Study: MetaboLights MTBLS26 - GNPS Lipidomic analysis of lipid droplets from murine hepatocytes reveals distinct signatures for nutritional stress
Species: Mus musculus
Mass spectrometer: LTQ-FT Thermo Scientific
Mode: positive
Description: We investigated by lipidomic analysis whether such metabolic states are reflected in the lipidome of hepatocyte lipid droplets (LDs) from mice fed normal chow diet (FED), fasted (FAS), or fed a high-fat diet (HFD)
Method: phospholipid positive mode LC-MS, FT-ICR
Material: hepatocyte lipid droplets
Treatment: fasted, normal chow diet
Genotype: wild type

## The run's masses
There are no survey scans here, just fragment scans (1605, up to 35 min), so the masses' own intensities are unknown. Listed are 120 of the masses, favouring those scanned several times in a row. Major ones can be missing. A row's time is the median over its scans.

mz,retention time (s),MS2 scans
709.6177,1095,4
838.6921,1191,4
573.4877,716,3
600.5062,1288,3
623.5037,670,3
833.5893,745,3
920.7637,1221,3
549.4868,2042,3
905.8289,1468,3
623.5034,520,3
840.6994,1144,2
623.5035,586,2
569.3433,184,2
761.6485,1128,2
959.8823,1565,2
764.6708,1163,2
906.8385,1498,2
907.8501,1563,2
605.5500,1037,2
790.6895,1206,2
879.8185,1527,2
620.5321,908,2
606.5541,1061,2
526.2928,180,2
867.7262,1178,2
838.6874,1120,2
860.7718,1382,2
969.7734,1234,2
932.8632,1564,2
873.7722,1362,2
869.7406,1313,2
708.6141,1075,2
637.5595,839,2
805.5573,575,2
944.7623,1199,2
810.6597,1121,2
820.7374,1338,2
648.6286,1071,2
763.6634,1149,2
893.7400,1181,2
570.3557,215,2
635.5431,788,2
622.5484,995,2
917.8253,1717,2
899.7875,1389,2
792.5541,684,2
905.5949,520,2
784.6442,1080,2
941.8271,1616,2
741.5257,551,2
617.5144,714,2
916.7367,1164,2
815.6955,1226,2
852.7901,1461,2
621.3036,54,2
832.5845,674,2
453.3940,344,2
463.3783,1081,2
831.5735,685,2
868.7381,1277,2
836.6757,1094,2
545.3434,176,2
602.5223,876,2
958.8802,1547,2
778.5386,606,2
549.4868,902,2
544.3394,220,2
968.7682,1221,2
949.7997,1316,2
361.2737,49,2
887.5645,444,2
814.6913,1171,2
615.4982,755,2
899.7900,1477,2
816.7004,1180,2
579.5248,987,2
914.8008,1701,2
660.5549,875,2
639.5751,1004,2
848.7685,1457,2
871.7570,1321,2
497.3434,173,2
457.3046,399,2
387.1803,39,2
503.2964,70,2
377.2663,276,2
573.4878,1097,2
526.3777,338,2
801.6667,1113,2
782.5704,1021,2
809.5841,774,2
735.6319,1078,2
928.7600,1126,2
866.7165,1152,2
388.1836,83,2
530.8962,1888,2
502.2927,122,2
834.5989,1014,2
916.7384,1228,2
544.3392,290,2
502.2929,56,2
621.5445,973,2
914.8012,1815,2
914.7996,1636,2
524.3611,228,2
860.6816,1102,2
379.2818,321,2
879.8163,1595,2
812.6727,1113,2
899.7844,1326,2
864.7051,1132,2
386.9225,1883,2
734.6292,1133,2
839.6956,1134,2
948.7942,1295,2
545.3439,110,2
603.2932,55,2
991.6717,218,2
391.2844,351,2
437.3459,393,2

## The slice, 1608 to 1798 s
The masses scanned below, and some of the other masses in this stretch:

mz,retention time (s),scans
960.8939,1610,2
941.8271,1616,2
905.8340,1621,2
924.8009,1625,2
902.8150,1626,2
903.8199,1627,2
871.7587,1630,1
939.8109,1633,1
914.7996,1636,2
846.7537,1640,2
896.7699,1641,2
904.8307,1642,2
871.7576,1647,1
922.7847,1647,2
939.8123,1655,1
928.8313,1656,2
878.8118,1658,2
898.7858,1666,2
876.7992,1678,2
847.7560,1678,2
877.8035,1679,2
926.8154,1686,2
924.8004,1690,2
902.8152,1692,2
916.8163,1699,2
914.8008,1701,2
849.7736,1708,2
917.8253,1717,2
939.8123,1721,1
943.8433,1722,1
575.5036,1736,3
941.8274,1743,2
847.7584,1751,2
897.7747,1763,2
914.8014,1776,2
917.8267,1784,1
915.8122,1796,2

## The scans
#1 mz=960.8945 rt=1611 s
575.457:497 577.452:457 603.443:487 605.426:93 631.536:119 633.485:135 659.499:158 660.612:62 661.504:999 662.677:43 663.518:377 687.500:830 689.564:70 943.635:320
Tentative composition C61H118NO6+. Some main peaks are unassigned, so the spectrum may be mixed.

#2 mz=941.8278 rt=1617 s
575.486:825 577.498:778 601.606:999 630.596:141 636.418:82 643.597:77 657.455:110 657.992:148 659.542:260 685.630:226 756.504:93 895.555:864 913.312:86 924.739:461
Tentative composition C59H109N2O6+. Another ion of the same compound would help confirm this.
Peaks: 577.498: C35H65N2O4+ | 601.606: C40H77N2O+ | 659.542: C40H71N2O5+

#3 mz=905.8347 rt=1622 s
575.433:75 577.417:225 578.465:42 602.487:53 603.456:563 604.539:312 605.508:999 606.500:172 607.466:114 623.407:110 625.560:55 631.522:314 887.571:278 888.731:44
Tentative composition C57H110NO6+. The selected precursor is its M+1 isotope peak.

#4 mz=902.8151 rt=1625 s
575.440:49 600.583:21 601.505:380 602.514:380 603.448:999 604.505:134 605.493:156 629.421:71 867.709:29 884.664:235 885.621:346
Tentative composition C57H108NO6+. Some main peaks are unassigned, so the spectrum may be mixed.

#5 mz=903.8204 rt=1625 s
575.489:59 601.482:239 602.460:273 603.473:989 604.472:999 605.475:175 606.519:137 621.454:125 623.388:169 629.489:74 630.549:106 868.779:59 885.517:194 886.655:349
Tentative composition C57H108NO6+. The selected precursor is its M+1 isotope peak.

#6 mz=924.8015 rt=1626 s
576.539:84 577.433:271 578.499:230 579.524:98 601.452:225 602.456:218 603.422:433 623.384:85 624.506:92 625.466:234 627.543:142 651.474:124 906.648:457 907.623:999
Tentative composition C59H106NO6+. Some main peaks are unassigned, so the spectrum may be mixed.

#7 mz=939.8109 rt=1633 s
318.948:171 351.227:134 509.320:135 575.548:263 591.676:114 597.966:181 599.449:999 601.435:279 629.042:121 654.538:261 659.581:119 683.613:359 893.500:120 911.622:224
Tentative composition C59H107N2O6+. Another ion of the same compound would help confirm this.
Peaks: 351.227: C19H31N2O4+ | 575.548: C37H71N2O2+ | 591.676: C42H87+

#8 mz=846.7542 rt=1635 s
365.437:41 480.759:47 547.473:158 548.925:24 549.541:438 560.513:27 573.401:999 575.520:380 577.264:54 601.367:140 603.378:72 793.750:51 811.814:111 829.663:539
Tentative composition C53H100NO6+. Some main peaks are unassigned, so the spectrum may be mixed.

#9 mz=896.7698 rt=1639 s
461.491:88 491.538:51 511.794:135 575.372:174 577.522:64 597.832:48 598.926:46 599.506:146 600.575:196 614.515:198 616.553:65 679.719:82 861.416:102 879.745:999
Likely formula C57H98O6 ([M+NH4]+, ion C57H102NO6+). Likely class: Glycerolipids.
Peaks: 577.522: C37H69O4+ | 599.506: C39H67O4+ | 600.575: C40H74NO2+ | 614.515: C39H68NO4+ | 616.553: C36H74NO6+ | 879.745: C57H99O6+ loss of NH3

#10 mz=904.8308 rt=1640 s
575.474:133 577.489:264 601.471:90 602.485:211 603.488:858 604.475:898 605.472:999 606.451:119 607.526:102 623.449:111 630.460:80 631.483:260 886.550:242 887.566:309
Tentative composition C57H110NO6+. Some main peaks are unassigned, so the spectrum may be mixed.

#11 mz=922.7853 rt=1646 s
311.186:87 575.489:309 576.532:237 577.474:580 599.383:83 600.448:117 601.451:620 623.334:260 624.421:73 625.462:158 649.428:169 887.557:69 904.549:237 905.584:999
Tentative composition C59H104NO6+. Some main peaks are unassigned, so the spectrum may be mixed.

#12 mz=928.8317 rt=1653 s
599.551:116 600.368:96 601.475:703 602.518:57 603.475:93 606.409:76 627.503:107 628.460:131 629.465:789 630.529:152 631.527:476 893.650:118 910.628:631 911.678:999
Tentative composition C59H110NO6+. Some main peaks are unassigned, so the spectrum may be mixed.

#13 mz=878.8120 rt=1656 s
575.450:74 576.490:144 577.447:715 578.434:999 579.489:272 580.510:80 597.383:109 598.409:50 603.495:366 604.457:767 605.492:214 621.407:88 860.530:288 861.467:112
Tentative composition C55H108NO6+. This scan alone may not settle the call. Some main peaks are unassigned, so the spectrum may be mixed.

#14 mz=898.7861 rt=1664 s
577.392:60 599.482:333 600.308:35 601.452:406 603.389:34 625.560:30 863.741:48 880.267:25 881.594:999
Tentative composition C55H105NNaO6+. Another ion of the same compound would help confirm this. Some main peaks are unassigned, so the spectrum may be mixed.

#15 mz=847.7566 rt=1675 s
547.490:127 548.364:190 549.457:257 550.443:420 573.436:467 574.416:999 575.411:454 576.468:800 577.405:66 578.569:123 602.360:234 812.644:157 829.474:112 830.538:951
Tentative composition C53H100NO6+. The selected precursor is its M+1 isotope peak.

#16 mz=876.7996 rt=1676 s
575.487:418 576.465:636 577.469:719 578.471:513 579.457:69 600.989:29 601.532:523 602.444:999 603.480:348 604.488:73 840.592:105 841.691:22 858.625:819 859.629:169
Tentative composition C55H106NO6+. This scan alone may not settle the call. Some main peaks are unassigned, so the spectrum may be mixed.

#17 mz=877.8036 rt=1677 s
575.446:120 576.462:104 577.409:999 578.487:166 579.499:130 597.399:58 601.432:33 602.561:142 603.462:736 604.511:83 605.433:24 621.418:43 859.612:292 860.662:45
Tentative composition C55H106NO6+. The selected precursor is its M+1 isotope peak.

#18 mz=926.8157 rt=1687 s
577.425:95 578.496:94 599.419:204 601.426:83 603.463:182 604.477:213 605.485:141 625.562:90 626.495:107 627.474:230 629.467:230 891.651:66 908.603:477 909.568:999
Tentative composition C59H108NO6+. Some main peaks are unassigned, so the spectrum may be mixed.

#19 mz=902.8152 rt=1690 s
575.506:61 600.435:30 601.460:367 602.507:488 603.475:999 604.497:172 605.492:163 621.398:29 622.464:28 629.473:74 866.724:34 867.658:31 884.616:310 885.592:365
Tentative composition C57H108NO6+. Some main peaks are unassigned, so the spectrum may be mixed.

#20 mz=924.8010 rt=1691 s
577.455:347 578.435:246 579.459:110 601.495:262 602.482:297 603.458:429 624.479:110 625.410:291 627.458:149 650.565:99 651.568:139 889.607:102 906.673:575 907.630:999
Tentative composition C59H106NO6+. Some main peaks are unassigned, so the spectrum may be mixed.

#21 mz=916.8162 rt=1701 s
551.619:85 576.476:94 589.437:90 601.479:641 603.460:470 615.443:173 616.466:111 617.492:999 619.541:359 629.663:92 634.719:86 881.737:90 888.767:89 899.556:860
Tentative composition C61H106NO4+. Another ion of the same compound would help confirm this.
Peaks: 576.476: C39H62NO2+ | 617.492: C42H65O3+ | 619.541: C43H71O2+ | 629.663: C44H85O+ | 634.719: C44H92N+

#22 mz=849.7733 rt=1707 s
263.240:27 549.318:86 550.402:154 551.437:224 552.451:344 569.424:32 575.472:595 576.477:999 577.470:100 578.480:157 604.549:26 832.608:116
Tentative composition C53H102NO6+. The selected precursor is its M+1 isotope peak.

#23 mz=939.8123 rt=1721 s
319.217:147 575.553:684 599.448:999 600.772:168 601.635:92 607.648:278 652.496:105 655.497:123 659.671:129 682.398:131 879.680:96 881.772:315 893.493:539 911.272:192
Tentative composition C59H107N2O6+. Another ion of the same compound would help confirm this.

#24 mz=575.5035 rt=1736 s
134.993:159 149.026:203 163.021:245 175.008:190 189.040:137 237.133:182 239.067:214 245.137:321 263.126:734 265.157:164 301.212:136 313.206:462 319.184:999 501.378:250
Tentative composition C37H67O4+. Some main peaks are unassigned, so the spectrum may be mixed.

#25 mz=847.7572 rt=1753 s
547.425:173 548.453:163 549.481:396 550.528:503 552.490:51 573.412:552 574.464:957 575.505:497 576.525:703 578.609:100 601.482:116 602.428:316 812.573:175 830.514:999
Tentative composition C53H100NO6+. The selected precursor is its M+1 isotope peak.

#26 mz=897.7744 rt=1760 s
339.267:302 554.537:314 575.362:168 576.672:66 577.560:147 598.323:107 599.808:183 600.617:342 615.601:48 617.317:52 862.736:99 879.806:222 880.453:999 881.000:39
Tentative composition C57H102NO6+. The selected precursor is its M+1 isotope peak.

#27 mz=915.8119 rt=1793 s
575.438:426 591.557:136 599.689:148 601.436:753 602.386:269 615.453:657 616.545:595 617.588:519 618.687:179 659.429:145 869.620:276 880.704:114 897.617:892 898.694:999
The ion is C57H107N2O6+. Another ion of the same compound would help confirm this. Some main peaks are unassigned, so the spectrum may be mixed.

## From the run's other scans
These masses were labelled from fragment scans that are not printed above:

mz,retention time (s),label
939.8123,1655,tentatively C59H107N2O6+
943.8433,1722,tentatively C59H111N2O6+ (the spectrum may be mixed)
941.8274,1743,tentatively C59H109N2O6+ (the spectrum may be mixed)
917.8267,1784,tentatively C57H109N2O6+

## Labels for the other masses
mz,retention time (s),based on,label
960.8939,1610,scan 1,tentatively C61H118NO6+ (the spectrum may be mixed)
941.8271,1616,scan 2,tentatively C59H109N2O6+
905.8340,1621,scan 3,perhaps an isotope peak of C57H110NO6+
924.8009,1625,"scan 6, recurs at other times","tentatively C59H106NO6+ (the spectrum may be mixed) (perhaps background, or a peak's tail)"
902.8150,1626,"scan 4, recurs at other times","tentatively C57H108NO6+ (the spectrum may be mixed) (perhaps background, or a peak's tail)"
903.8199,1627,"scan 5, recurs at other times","perhaps an isotope peak of C57H108NO6+ (perhaps background, or a peak's tail)"
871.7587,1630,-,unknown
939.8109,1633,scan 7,tentatively C59H107N2O6+
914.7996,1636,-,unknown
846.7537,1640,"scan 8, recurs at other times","tentatively C53H100NO6+ (the spectrum may be mixed) (perhaps background, or a peak's tail)"
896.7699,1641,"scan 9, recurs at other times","probably C57H98O6 [M+NH4]+ (perhaps background, or a peak's tail)"
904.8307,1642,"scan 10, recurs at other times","tentatively C57H110NO6+ (the spectrum may be mixed) (perhaps background, or a peak's tail)"
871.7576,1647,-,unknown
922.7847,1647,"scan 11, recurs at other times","tentatively C59H104NO6+ (the spectrum may be mixed) (perhaps background, or a peak's tail)"
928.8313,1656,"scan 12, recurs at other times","tentatively C59H110NO6+ (the spectrum may be mixed) (perhaps background, or a peak's tail)"
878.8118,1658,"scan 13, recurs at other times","tentatively C55H108NO6+ (the spectrum may be mixed) (perhaps background, or a peak's tail)"
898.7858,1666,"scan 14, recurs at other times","tentatively C55H105NNaO6+ (the spectrum may be mixed) (perhaps background, or a peak's tail)"
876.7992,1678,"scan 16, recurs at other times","tentatively C55H106NO6+ (the spectrum may be mixed) (perhaps background, or a peak's tail)"
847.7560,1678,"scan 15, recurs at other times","perhaps an isotope peak of C53H100NO6+ (perhaps background, or a peak's tail)"
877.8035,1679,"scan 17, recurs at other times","perhaps an isotope peak of C55H106NO6+ (perhaps background, or a peak's tail)"
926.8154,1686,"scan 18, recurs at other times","tentatively C59H108NO6+ (the spectrum may be mixed) (perhaps background, or a peak's tail)"
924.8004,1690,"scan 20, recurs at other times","tentatively C59H106NO6+ (the spectrum may be mixed) (perhaps background, or a peak's tail)"
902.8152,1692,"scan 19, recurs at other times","tentatively C57H108NO6+ (the spectrum may be mixed) (perhaps background, or a peak's tail)"
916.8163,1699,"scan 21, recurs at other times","tentatively C61H106NO4+ (perhaps background, or a peak's tail)"
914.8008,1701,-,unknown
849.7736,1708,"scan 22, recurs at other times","perhaps an isotope peak of C53H102NO6+ (perhaps background, or a peak's tail)"
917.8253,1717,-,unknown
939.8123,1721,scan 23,tentatively C59H107N2O6+
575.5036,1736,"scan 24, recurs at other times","tentatively C37H67O4+ (the spectrum may be mixed) (perhaps background, or a peak's tail)"
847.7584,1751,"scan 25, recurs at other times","perhaps an isotope peak of C53H100NO6+ (perhaps background, or a peak's tail)"
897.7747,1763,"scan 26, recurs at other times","perhaps an isotope peak of C57H102NO6+ (perhaps background, or a peak's tail)"
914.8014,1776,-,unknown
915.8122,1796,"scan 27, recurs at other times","probably C57H107N2O6+ (the spectrum may be mixed) (perhaps background, or a peak's tail)"